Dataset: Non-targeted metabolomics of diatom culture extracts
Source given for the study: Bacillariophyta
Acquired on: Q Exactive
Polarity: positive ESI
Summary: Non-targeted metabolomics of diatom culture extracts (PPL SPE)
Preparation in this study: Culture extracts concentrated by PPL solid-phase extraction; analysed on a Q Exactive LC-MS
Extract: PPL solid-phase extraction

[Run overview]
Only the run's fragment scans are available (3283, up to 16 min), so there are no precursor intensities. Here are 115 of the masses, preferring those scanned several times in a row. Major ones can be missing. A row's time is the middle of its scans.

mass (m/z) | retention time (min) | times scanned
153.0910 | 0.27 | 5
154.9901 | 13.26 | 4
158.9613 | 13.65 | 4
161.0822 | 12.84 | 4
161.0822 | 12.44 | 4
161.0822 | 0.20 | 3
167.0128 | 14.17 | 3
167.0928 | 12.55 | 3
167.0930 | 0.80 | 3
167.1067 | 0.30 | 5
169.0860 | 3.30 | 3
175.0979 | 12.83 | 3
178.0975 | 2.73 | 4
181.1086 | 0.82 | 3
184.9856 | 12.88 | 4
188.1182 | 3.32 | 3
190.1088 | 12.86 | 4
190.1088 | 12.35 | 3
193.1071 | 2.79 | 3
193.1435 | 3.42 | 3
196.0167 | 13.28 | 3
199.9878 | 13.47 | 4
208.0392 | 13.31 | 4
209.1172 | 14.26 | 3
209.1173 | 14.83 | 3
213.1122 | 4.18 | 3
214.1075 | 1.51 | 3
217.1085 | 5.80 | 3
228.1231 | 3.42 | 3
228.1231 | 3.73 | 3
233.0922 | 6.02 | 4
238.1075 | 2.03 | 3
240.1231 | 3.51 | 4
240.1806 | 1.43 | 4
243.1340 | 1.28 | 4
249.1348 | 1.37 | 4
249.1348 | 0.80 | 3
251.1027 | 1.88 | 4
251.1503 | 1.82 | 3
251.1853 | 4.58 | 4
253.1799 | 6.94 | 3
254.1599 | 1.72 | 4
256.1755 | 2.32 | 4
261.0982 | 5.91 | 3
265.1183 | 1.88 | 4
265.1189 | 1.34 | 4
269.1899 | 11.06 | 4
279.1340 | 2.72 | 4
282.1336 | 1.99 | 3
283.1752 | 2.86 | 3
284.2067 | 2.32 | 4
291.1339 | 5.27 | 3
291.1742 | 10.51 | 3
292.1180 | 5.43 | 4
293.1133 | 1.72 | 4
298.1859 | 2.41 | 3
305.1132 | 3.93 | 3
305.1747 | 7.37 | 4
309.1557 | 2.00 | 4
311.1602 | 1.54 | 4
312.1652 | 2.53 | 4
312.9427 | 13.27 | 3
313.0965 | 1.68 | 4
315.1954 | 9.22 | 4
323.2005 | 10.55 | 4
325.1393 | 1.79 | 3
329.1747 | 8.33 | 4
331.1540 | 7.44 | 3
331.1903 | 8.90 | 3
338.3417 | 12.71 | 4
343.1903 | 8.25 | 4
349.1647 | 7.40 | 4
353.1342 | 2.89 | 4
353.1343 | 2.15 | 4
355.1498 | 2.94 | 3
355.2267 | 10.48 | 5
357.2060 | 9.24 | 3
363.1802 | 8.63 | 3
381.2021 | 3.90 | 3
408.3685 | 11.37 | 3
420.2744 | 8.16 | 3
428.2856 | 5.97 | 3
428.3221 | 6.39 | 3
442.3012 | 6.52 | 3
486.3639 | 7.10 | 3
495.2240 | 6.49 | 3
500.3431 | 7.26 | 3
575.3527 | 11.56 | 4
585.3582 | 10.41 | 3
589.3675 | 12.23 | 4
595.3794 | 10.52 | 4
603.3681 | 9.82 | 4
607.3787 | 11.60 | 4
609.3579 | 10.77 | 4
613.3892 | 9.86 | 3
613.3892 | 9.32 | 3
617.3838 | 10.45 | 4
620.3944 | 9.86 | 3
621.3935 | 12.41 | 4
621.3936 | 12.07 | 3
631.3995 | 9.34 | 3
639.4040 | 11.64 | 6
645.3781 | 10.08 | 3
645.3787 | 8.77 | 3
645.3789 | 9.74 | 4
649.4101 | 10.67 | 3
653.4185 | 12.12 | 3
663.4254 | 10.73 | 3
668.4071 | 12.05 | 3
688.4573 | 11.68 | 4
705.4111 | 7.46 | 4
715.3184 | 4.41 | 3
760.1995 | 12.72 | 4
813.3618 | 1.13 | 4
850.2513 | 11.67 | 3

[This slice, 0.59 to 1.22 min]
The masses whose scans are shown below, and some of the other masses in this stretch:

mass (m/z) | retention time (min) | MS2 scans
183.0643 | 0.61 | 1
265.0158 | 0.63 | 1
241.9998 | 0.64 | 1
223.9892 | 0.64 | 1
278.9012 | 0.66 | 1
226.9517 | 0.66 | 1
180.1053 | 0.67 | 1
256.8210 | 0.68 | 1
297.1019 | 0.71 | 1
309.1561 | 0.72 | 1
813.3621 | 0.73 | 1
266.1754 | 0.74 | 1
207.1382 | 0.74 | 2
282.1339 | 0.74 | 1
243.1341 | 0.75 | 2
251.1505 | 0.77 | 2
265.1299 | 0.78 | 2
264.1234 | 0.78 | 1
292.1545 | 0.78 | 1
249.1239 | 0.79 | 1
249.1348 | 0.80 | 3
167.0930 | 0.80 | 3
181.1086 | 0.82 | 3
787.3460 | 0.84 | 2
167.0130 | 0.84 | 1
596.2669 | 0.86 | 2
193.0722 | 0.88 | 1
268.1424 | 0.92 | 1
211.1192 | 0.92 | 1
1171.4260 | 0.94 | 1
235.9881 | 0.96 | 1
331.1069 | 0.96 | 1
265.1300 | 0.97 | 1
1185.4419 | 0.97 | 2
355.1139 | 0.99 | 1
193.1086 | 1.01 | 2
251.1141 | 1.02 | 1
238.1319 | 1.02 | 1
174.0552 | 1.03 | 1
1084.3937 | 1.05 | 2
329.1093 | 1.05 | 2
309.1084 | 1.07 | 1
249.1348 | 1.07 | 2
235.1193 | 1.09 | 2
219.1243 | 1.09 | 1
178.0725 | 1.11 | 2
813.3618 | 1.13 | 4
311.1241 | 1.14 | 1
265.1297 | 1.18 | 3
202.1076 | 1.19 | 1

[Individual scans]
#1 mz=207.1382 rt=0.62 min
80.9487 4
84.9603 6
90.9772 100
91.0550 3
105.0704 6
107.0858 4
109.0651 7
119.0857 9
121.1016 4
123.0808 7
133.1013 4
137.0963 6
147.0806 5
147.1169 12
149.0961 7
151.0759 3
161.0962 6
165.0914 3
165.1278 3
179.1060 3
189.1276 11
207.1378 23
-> The ion is C13H19O2+. Some main peaks are unassigned, so the spectrum may be mixed.

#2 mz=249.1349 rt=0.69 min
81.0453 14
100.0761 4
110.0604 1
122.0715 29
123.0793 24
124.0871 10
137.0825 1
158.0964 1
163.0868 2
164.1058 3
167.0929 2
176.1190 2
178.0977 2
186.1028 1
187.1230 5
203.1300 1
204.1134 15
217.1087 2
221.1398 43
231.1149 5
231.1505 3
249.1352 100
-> Ion C12H17N4O2+, likely [M+H]+ of C12H16N4O2; structure open. Estimated probability 0.84. Likely class: Diazines.
Annotated peaks:
- m/z 249.1352 C12H17N4O2+ precursor
- m/z 217.1087 C11H13N4O+ (CH4O lost)
- m/z 204.1134 C11H14N3O+ (CH3NO lost)
- m/z 178.0977 C9H12N3O+ (C3H5NO lost)
- m/z 167.0929 C7H11N4O+ (C5H6O lost)
- m/z 124.0871 C6H10N3+
- m/z 122.0715 C6H8N3+
- m/z 100.0761 C5H10NO+
- m/z 81.0453 C4H5N2+
Chance of each structure for C12H16N4O2 [M+H]+:
- 0.13 CC(=CC=CO)N(C=O)Cc1cnc(C)nc1N (in silico)
- 0.87 none of these

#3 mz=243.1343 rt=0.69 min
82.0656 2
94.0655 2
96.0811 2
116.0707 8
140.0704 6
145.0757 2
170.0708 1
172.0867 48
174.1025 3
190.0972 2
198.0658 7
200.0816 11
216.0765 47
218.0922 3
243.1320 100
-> Ion formula probably C11H19N2O4+. The call may need more than this one scan.

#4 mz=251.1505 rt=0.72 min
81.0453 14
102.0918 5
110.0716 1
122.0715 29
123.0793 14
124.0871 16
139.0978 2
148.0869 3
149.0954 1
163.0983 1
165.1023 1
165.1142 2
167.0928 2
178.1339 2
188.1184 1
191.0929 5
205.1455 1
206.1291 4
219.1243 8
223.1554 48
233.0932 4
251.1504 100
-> [M+H]+ of C12H18N4O2; a weak lead is CC(=CCCO)N(C=O)Cc1cnc(C)nc1N or something close to it. Estimated probability 0.51. Likely class: Diazines.
Annotated peaks:
- m/z 251.1504 C12H19N4O2+ precursor
- m/z 223.1554 C11H19N4O+ (CO lost)
- m/z 219.1243 C11H15N4O+ (CH4O lost)
- m/z 206.1291 C11H16N3O+ (CH3NO lost)
- m/z 191.0929 C9H11N4O+ (C3H8O lost)
- m/z 167.0928 C7H11N4O+ (C5H8O lost)
- m/z 165.1142 C8H13N4+ (C4H6O2 lost)
- m/z 148.0869 C8H10N3+
- m/z 124.0871 C6H10N3+
- m/z 122.0715 C6H8N3+
- m/z 102.0918 C5H12NO+
- m/z 81.0453 C4H5N2+

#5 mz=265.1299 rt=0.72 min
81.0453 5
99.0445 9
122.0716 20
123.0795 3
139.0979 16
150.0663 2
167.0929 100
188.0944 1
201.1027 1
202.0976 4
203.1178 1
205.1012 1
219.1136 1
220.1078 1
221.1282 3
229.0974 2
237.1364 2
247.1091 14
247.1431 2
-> Low-mass fragments fit 167.0929 C7H11N4O+, 139.0979 C6H11N4+, 122.0716 C6H8N3+, 99.0445 C5H7O2+. Formula candidates: C12H17N4O3+ 0.41. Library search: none.

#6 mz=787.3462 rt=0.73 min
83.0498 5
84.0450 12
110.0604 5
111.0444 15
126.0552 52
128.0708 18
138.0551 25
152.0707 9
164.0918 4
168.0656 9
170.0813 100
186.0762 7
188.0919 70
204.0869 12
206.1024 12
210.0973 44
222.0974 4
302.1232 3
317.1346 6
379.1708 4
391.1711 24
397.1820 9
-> Low-mass fragments fit 170.0813 C8H12NO3+, 168.0656 C8H10NO3+, 152.0707 C8H10NO2+, 138.0551 C7H8NO2+, 128.0708 C6H10NO2+, 126.0552 C6H8NO2+, 111.0444 C6H7O2+, 110.0604 C6H8NO+. No formula scored well. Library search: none.

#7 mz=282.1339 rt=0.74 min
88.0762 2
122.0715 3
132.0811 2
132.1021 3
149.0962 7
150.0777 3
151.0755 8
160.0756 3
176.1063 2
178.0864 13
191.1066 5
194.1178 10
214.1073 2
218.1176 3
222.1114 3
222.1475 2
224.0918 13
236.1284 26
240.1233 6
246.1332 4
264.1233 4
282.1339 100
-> Ion C14H20NO5+, likely [M+H]+ of C14H19NO5; structure open. Estimated probability 0.93. Likely class: Carboxylic acids and derivatives.
Annotated peaks:
- m/z 282.1339 C14H20NO5+ precursor
- m/z 264.1233 C14H18NO4+ (H2O lost)
- m/z 240.1233 C12H18NO4+ (C2H2O lost)
- m/z 236.1284 C13H18NO3+ (CH2O2 lost)
- m/z 224.0918 C11H14NO4+ (C3H6O lost)
- m/z 218.1176 C13H16NO2+ (CH2O2 + H2O lost)
- m/z 214.1073 C10H16NO4+ (C4H4O lost)
- m/z 194.1178 C11H16NO2+ (C3H4O3 lost)
- m/z 191.1066 C12H15O2+ (C2H5NO3 lost)
- m/z 178.0864 C10H12NO2+
- m/z 176.1063 C11H14NO+
- m/z 160.0756 C10H10NO+
- m/z 151.0755 C9H11O2+
- m/z 132.1021 C6H14NO2+
- m/z 132.0811 C9H10N+
- m/z 88.0762 C4H10NO+
Chance of each structure for C14H19NO5 [M+H]+:
- 0.22 CC(=O)C=CC=C(C)C1CNC(C(=O)O)C1CC(=O)O (in silico)
- 0.78 none of these

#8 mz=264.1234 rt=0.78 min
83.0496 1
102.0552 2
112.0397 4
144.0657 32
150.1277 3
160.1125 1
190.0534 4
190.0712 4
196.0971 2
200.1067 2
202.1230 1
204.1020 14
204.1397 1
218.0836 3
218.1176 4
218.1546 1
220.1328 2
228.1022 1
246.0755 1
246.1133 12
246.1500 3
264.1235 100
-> Ion formula probably C14H18NO4+. Estimated probability 0.84.
Annotated peaks:
- m/z 264.1235 C14H18NO4+ precursor
- m/z 246.1133 C14H16NO3+ (H2O lost)
- m/z 228.1022 C14H14NO2+ (2 H2O lost)
- m/z 220.1328 C13H18NO2+ (CO2 lost)
- m/z 218.1176 C13H16NO2+ (CH2O2 lost)
- m/z 204.1020 C12H14NO2+ (C2H4O2 lost)
- m/z 202.1230 C13H16NO+ (CH2O3 lost)
- m/z 200.1067 C13H14NO+ (CH2O2 + H2O lost)
- m/z 196.0971 C10H14NO3+ (C4H4O lost)
- m/z 160.1125 C11H14N+
- m/z 150.1277 C10H16N+
- m/z 144.0657 C6H10NO3+
- m/z 112.0397 C5H6NO2+
- m/z 102.0552 C4H8NO2+

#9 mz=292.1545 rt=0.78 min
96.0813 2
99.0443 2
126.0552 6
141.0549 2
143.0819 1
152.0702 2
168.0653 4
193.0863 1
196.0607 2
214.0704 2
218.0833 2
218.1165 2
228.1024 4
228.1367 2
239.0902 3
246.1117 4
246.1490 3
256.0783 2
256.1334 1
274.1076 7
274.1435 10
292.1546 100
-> Ion C16H22NO4+, likely [M+H]+ of C16H21NO4; structure open. Estimated probability 0.78.
Annotated peaks:
- m/z 292.1546 C16H22NO4+ precursor
- m/z 274.1435 C16H20NO3+ (H2O lost)
- m/z 256.1334 C16H18NO2+ (2 H2O lost)
- m/z 246.1490 C15H20NO2+ (CH2O2 lost)
- m/z 246.1117 C14H16NO3+ (C2H6O lost)
- m/z 228.1024 C14H14NO2+
- m/z 196.0607 C9H10NO4+ (C7H12 lost)
- m/z 193.0863 C11H13O3+ (C5H9NO lost)
- m/z 168.0653 C8H10NO3+
- m/z 152.0702 C8H10NO2+
- m/z 141.0549 C7H9O3+
- m/z 126.0552 C6H8NO2+
- m/z 99.0443 C5H7O2+
- m/z 96.0813 C6H10N+

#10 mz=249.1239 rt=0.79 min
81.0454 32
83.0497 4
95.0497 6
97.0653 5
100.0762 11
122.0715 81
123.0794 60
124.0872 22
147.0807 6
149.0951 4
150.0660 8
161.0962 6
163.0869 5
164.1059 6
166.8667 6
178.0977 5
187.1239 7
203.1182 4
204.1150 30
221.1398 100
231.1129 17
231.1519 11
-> Neutral losses: H2O to 231.1129. Low-mass fragments fit 124.0872 C6H10N3+, 100.0762 C5H10NO+, 95.0497 C6H7O+. No formula scored well. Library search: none.

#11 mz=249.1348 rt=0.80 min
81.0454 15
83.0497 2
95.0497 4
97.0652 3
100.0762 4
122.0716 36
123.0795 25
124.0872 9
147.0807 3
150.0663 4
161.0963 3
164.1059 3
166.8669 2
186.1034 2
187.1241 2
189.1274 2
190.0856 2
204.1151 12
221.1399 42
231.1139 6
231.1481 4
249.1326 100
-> Neutral losses: CO to 221.1399. Formula candidates: C12H17N4O2+ 0.69. Assuming C12H17N4O2+: assigned ions: 190.0856 C11H12NO2+, 186.1034 C11H12N3+, 150.0663 C7H8N3O+, 147.0807 C10H11O+, 124.0872 C6H10N3+, 122.0716 C6H8N3+, 100.0762 C5H10NO+, 97.0652 C6H9O+, 95.0497 C6H7O+, 81.0454 C4H5N2+. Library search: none.

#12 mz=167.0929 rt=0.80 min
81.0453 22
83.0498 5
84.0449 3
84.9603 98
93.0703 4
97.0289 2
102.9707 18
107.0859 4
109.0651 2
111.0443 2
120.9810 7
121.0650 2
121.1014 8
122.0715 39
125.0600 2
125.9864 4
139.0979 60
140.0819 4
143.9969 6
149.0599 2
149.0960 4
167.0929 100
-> Ion formula probably C7H11N4O+. The call may need more than this one scan. Estimated probability 0.68.
Annotated peaks:
- m/z 167.0929 C7H11N4O+ precursor
- m/z 139.0979 C6H11N4+ (CO lost)
- m/z 122.0715 C6H8N3+ (CH3NO lost)
- m/z 81.0453 C4H5N2+ (C3H6N2O lost)
Chance of each structure for C7H10N4O [M+H]+:
- 0.34 4-amino-5-formamidomethyl-2-methylpyrimidine, Cc1ncc(CNC=O)c(N)n1
- 0.66 none of these

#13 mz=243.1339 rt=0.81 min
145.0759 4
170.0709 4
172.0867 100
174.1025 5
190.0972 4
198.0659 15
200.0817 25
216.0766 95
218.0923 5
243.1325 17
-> Ion formula probably C11H19N2O4+. The call may need more than this one scan.

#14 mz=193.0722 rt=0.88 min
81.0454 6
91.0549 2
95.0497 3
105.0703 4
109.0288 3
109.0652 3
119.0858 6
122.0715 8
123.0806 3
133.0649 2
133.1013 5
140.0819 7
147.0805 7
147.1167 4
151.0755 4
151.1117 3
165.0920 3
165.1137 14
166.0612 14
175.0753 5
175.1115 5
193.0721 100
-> Ion formula probably C8H9N4O2+. The call may need more than this one scan.

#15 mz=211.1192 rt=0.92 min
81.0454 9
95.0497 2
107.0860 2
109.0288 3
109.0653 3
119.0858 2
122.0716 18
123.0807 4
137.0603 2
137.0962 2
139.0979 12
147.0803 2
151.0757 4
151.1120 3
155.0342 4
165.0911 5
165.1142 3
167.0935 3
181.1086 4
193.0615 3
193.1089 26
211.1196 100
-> Ion C9H15N4O2+, likely [M+H]+ of C9H14N4O2; structure open. Estimated probability 0.90. Likely class: Diazines.
Annotated peaks:
- m/z 211.1196 C9H15N4O2+ precursor
- m/z 193.1089 C9H13N4O+ (H2O lost)
- m/z 181.1086 C8H13N4O+ (CH2O lost)
- m/z 167.0935 C7H11N4O+ (C2H4O lost)
- m/z 165.1142 C8H13N4+ (CH2O2 lost)
- m/z 139.0979 C6H11N4+ (C3H4O2 lost)
- m/z 122.0716 C6H8N3+ (C3H7NO2 lost)
- m/z 109.0653 C7H9O+
- m/z 109.0288 C6H5O2+
- m/z 95.0497 C6H7O+
- m/z 81.0454 C4H5N2+

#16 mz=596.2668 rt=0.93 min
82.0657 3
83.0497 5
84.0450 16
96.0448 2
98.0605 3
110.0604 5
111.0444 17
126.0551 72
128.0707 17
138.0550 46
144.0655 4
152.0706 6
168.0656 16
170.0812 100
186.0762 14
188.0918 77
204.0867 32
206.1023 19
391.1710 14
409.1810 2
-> Ion C24H42N3O14+, likely [M+H]+ of C24H41N3O14; structure open. Estimated probability 0.95. Likely class: Organooxygen compounds.
Annotated peaks:
- m/z 391.1710 C16H27N2O9+
- m/z 206.1023 C8H16NO5+
- m/z 204.0867 C8H14NO5+
- m/z 188.0918 C8H14NO4+
- m/z 186.0762 C8H12NO4+
- m/z 170.0812 C8H12NO3+
- m/z 168.0656 C8H10NO3+
- m/z 152.0706 C8H10NO2+
- m/z 138.0550 C7H8NO2+
- m/z 128.0707 C6H10NO2+
- m/z 126.0551 C6H8NO2+
- m/z 111.0444 C6H7O2+
- m/z 110.0604 C6H8NO+
- m/z 84.0450 C4H6NO+
- m/z 83.0497 C5H7O+

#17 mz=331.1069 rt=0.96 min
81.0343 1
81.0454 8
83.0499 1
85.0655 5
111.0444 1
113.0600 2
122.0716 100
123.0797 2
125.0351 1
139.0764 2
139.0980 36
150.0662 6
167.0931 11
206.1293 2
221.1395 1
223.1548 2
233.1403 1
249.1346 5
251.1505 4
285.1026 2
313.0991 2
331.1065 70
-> Ion C12H19N4O5S+, likely [M+H]+ of C12H18N4O5S; structure open. Estimated probability 0.95.
Annotated peaks:
- m/z 331.1065 C12H19N4O5S+ precursor
- m/z 249.1346 C12H17N4O2+ (H2O3S lost)
- m/z 167.0931 C7H11N4O+
- m/z 150.0662 C7H8N3O+
- m/z 139.0980 C6H11N4+
- m/z 122.0716 C6H8N3+
- m/z 85.0655 C5H9O+
- m/z 81.0454 C4H5N2+
Chance of each structure for C12H18N4O5S [M+H]+:
- 0.34 CC(=C(CCO)S(=O)(=O)O)N(C=O)Cc1cnc(C)nc1N
- 0.66 none of these

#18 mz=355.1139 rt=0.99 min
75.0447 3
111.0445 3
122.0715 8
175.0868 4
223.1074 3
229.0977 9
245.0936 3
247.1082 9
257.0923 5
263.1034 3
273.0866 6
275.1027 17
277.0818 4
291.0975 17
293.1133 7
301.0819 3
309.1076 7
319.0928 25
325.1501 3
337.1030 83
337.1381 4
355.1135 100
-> Ion C15H19N2O8+, likely [M+H]+ of C15H18N2O8; structure open. Estimated probability 0.88.
Annotated peaks:
- m/z 355.1135 C15H19N2O8+ precursor
- m/z 337.1030 C15H17N2O7+ (H2O lost)
- m/z 319.0928 C15H15N2O6+ (2 H2O lost)
- m/z 309.1076 C14H17N2O6+ (CH2O2 lost)
- m/z 293.1133 C14H17N2O5+ (CH2O3 lost)
- m/z 291.0975 C14H15N2O5+ (CH2O2 + H2O lost)
- m/z 277.0818 C13H13N2O5+ (C2H6O3 lost)
- m/z 275.1027 C14H15N2O4+ (CH4O4 lost)
- m/z 273.0866 C14H13N2O4+
- m/z 263.1034 C13H15N2O4+ (C2H4O4 lost)
- m/z 257.0923 C14H13N2O3+
- m/z 247.1082 C13H15N2O3+
- m/z 229.0977 C13H13N2O2+
- m/z 175.0868 C10H11N2O+
- m/z 111.0445 C6H7O2+
Chance of each structure for C15H18N2O8 [M+H]+:
- 0.08 O=C(O)CCCC(NC=CC1=CC(C(=O)O)=NC(C(=O)O)C1)C(=O)O (in silico)
- 0.04 Nc1c(CC(=O)O)c(N)c(CC(=O)O)c(CC(=O)O)c1CCC(=O)O
- 0.03 Nc1c(CCC(=O)O)c(CC(=O)O)c(N)c(CC(=O)O)c1CC(=O)O
- 0.85 none of these

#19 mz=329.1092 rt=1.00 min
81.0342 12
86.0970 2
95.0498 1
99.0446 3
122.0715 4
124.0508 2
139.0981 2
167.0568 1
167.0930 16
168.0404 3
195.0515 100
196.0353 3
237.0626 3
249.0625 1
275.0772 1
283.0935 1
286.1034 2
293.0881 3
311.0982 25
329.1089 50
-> Ion C12H17N4O7+, likely [M+H]+ of C12H16N4O7; structure open. Estimated probability 0.93. Likely class: Pteridines and derivatives.
Annotated peaks:
- m/z 329.1089 C12H17N4O7+ precursor
- m/z 311.0982 C12H15N4O6+ (H2O lost)
- m/z 195.0515 C7H7N4O3+
- m/z 167.0930 C7H11N4O+
- m/z 122.0715 C6H8N3+
- m/z 81.0342 C5H5O+
Chance of each structure for C12H16N4O7 [M+H]+:
- 0.46 Cc1nc2c(=O)[nH]c(=O)[nH]c2n(CC(O)C(O)C(O)CO)c1=O
- 0.54 none of these

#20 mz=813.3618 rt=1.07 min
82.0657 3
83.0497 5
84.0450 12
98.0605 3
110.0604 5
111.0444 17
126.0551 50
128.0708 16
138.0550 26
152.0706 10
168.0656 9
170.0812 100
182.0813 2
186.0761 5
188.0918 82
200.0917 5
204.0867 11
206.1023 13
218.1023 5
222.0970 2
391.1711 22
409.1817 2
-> The ion is C33H57N4O19+. Estimated probability 0.91.
Annotated peaks:
- m/z 391.1711 C16H27N2O9+
- m/z 218.1023 C9H16NO5+
- m/z 206.1023 C8H16NO5+
- m/z 204.0867 C8H14NO5+
- m/z 200.0917 C9H14NO4+
- m/z 188.0918 C8H14NO4+
- m/z 186.0761 C8H12NO4+
- m/z 170.0812 C8H12NO3+
- m/z 168.0656 C8H10NO3+
- m/z 152.0706 C8H10NO2+
- m/z 138.0550 C7H8NO2+
- m/z 128.0708 C6H10NO2+
- m/z 126.0551 C6H8NO2+
- m/z 111.0444 C6H7O2+
- m/z 110.0604 C6H8NO+
- m/z 84.0450 C4H6NO+
- m/z 83.0497 C5H7O+

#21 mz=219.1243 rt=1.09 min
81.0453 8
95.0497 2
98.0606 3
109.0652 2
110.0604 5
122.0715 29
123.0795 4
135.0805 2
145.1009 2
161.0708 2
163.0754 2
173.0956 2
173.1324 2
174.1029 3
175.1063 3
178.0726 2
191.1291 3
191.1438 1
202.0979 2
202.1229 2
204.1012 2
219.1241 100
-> Ion formula probably C11H15N4O+. Estimated probability 0.58.
Annotated peaks:
- m/z 219.1241 C11H15N4O+ precursor
- m/z 202.0979 C11H12N3O+ (NH3 lost)
- m/z 191.1291 C10H15N4+ (CO lost)
- m/z 174.1029 C10H12N3+ (CH3NO lost)
- m/z 161.0708 C9H9N2O+ (C2H6N2 lost)
- m/z 122.0715 C6H8N3+ (C5H7NO lost)
- m/z 110.0604 C6H8NO+
- m/z 109.0652 C7H9O+
- m/z 98.0606 C5H8NO+
- m/z 95.0497 C6H7O+
- m/z 81.0453 C4H5N2+

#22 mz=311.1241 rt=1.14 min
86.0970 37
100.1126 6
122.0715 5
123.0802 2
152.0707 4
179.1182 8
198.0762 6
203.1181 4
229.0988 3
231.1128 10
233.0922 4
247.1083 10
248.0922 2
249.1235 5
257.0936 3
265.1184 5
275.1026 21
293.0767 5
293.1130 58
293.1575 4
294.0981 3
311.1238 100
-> Ion C14H19N2O6+, likely [M+H]+ of C14H18N2O6; structure open. Estimated probability 0.87.
Annotated peaks:
- m/z 311.1238 C14H19N2O6+ precursor
- m/z 294.0981 C14H16NO6+ (NH3 lost)
- m/z 293.1130 C14H17N2O5+ (H2O lost)
- m/z 275.1026 C14H15N2O4+ (2 H2O lost)
- m/z 265.1184 C13H17N2O4+ (CH2O2 lost)
- m/z 249.1235 C13H17N2O3+ (CH2O3 lost)
- m/z 247.1083 C13H15N2O3+ (CH2O2 + H2O lost)
- m/z 233.0922 C12H13N2O3+ (C2H6O3 lost)
- m/z 231.1128 C13H15N2O2+ (CH4O4 lost)
- m/z 203.1181 C12H15N2O+
- m/z 198.0762 C9H12NO4+
- m/z 179.1182 C10H15N2O+
- m/z 152.0707 C8H10NO2+
- m/z 100.1126 C6H14N+
- m/z 86.0970 C5H12N+
Chance of each structure for C14H18N2O6 [M+H]+:
- 0.14 O=C(O)CCCNC1=CC(=O)C(NCCCC(=O)O)=CC1=O
- 0.06 O=C(O)CCCCNC=CC1=CC(C(=O)O)=NC(C(=O)O)C1 (in silico)
- 0.80 none of these

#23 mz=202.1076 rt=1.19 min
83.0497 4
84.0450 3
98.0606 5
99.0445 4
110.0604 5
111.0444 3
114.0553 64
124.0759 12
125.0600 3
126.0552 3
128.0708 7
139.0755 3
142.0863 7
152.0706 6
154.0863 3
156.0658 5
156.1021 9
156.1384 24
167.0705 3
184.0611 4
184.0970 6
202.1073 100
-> The ion is C9H16NO4+. Estimated probability 1.00.
Annotated peaks:
- m/z 202.1073 C9H16NO4+ precursor
- m/z 184.0970 C9H14NO3+ (H2O lost)
- m/z 167.0705 C9H11O3+ (H2O + NH3 lost)
- m/z 156.1021 C8H14NO2+ (CH2O2 lost)
- m/z 156.0658 C7H10NO3+ (C2H6O lost)
- m/z 154.0863 C8H12NO2+ (CH4O2 lost)
- m/z 152.0706 C8H10NO2+
- m/z 142.0863 C7H12NO2+ (C2H4O2 lost)
- m/z 139.0755 C8H11O2+ (CH5NO2 lost)
- m/z 128.0708 C6H10NO2+ (C3H6O2 lost)
- m/z 126.0552 C6H8NO2+ (C3H8O2 lost)
- m/z 125.0600 C7H9O2+ (C2H7NO2 lost)
- m/z 124.0759 C7H10NO+ (C2H6O3 lost)
- m/z 114.0553 C5H8NO2+ (C4H8O2 lost)
- m/z 111.0444 C6H7O2+ (C3H9NO2 lost)
- m/z 110.0604 C6H8NO+ (C3H8O3 lost)
- m/z 99.0445 C5H7O2+
- m/z 98.0606 C5H8NO+
- m/z 84.0450 C4H6NO+
- m/z 83.0497 C5H7O+

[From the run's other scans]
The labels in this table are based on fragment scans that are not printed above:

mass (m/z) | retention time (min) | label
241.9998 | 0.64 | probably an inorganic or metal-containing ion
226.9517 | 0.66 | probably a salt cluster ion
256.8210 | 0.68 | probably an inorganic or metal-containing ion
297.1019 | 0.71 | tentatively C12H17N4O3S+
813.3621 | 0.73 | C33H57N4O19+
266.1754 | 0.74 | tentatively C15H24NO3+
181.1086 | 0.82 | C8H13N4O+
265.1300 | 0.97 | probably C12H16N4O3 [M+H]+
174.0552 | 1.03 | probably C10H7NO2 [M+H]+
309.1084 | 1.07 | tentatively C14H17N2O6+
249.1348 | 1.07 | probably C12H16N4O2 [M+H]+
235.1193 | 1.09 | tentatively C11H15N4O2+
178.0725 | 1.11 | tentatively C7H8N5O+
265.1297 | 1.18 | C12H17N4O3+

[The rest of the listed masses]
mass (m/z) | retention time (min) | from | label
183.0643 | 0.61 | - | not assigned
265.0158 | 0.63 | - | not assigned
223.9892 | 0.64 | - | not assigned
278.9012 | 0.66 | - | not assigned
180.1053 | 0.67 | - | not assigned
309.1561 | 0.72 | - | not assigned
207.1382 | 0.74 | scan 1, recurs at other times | probably C13H19O2+ (the spectrum may be mixed) (perhaps background, or a peak's tail)
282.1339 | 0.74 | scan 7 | probably C14H19NO5 [M+H]+
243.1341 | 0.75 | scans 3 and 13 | tentatively C11H19N2O4+
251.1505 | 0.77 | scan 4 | tentatively CC(=CCCO)N(C=O)Cc1cnc(C)nc1N or an isomer, C12H18N4O2 [M+H]+
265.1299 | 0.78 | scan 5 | not assigned
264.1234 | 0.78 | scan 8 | tentatively C14H18NO4+
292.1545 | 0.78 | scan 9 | probably C16H21NO4 [M+H]+
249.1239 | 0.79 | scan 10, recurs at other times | not assigned (perhaps background, or a peak's tail)
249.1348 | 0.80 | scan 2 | probably C12H16N4O2 [M+H]+
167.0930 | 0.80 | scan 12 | tentatively C7H11N4O+
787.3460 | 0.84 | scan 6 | not assigned
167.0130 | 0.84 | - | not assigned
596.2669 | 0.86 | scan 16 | probably C24H41N3O14 [M+H]+
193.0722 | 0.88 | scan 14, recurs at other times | tentatively C8H9N4O2+ (perhaps background, or a peak's tail)
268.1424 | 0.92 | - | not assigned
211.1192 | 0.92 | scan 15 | probably C9H14N4O2 [M+H]+
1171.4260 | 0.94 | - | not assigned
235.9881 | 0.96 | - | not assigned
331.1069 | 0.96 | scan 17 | probably C12H18N4O5S [M+H]+
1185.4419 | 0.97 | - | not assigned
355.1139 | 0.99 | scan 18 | probably C15H18N2O8 [M+H]+
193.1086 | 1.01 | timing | probably [M+H-H2O]+ of the molecule that gives 211.1192 (C9H14N4O2)
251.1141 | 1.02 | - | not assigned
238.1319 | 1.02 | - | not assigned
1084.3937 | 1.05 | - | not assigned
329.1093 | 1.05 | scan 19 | probably C12H16N4O7 [M+H]+
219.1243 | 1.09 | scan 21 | tentatively C11H15N4O+
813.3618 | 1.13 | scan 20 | C33H57N4O19+
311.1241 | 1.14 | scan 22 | probably C14H18N2O6 [M+H]+
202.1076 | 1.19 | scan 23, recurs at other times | C9H16NO4+ (perhaps background, or a peak's tail)

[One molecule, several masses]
- At 0.92 min, 2 masses probably come from one molecule, C9H14N4O2: 211.1192 [M+H]+ and 193.1086 [M+H-H2O]+.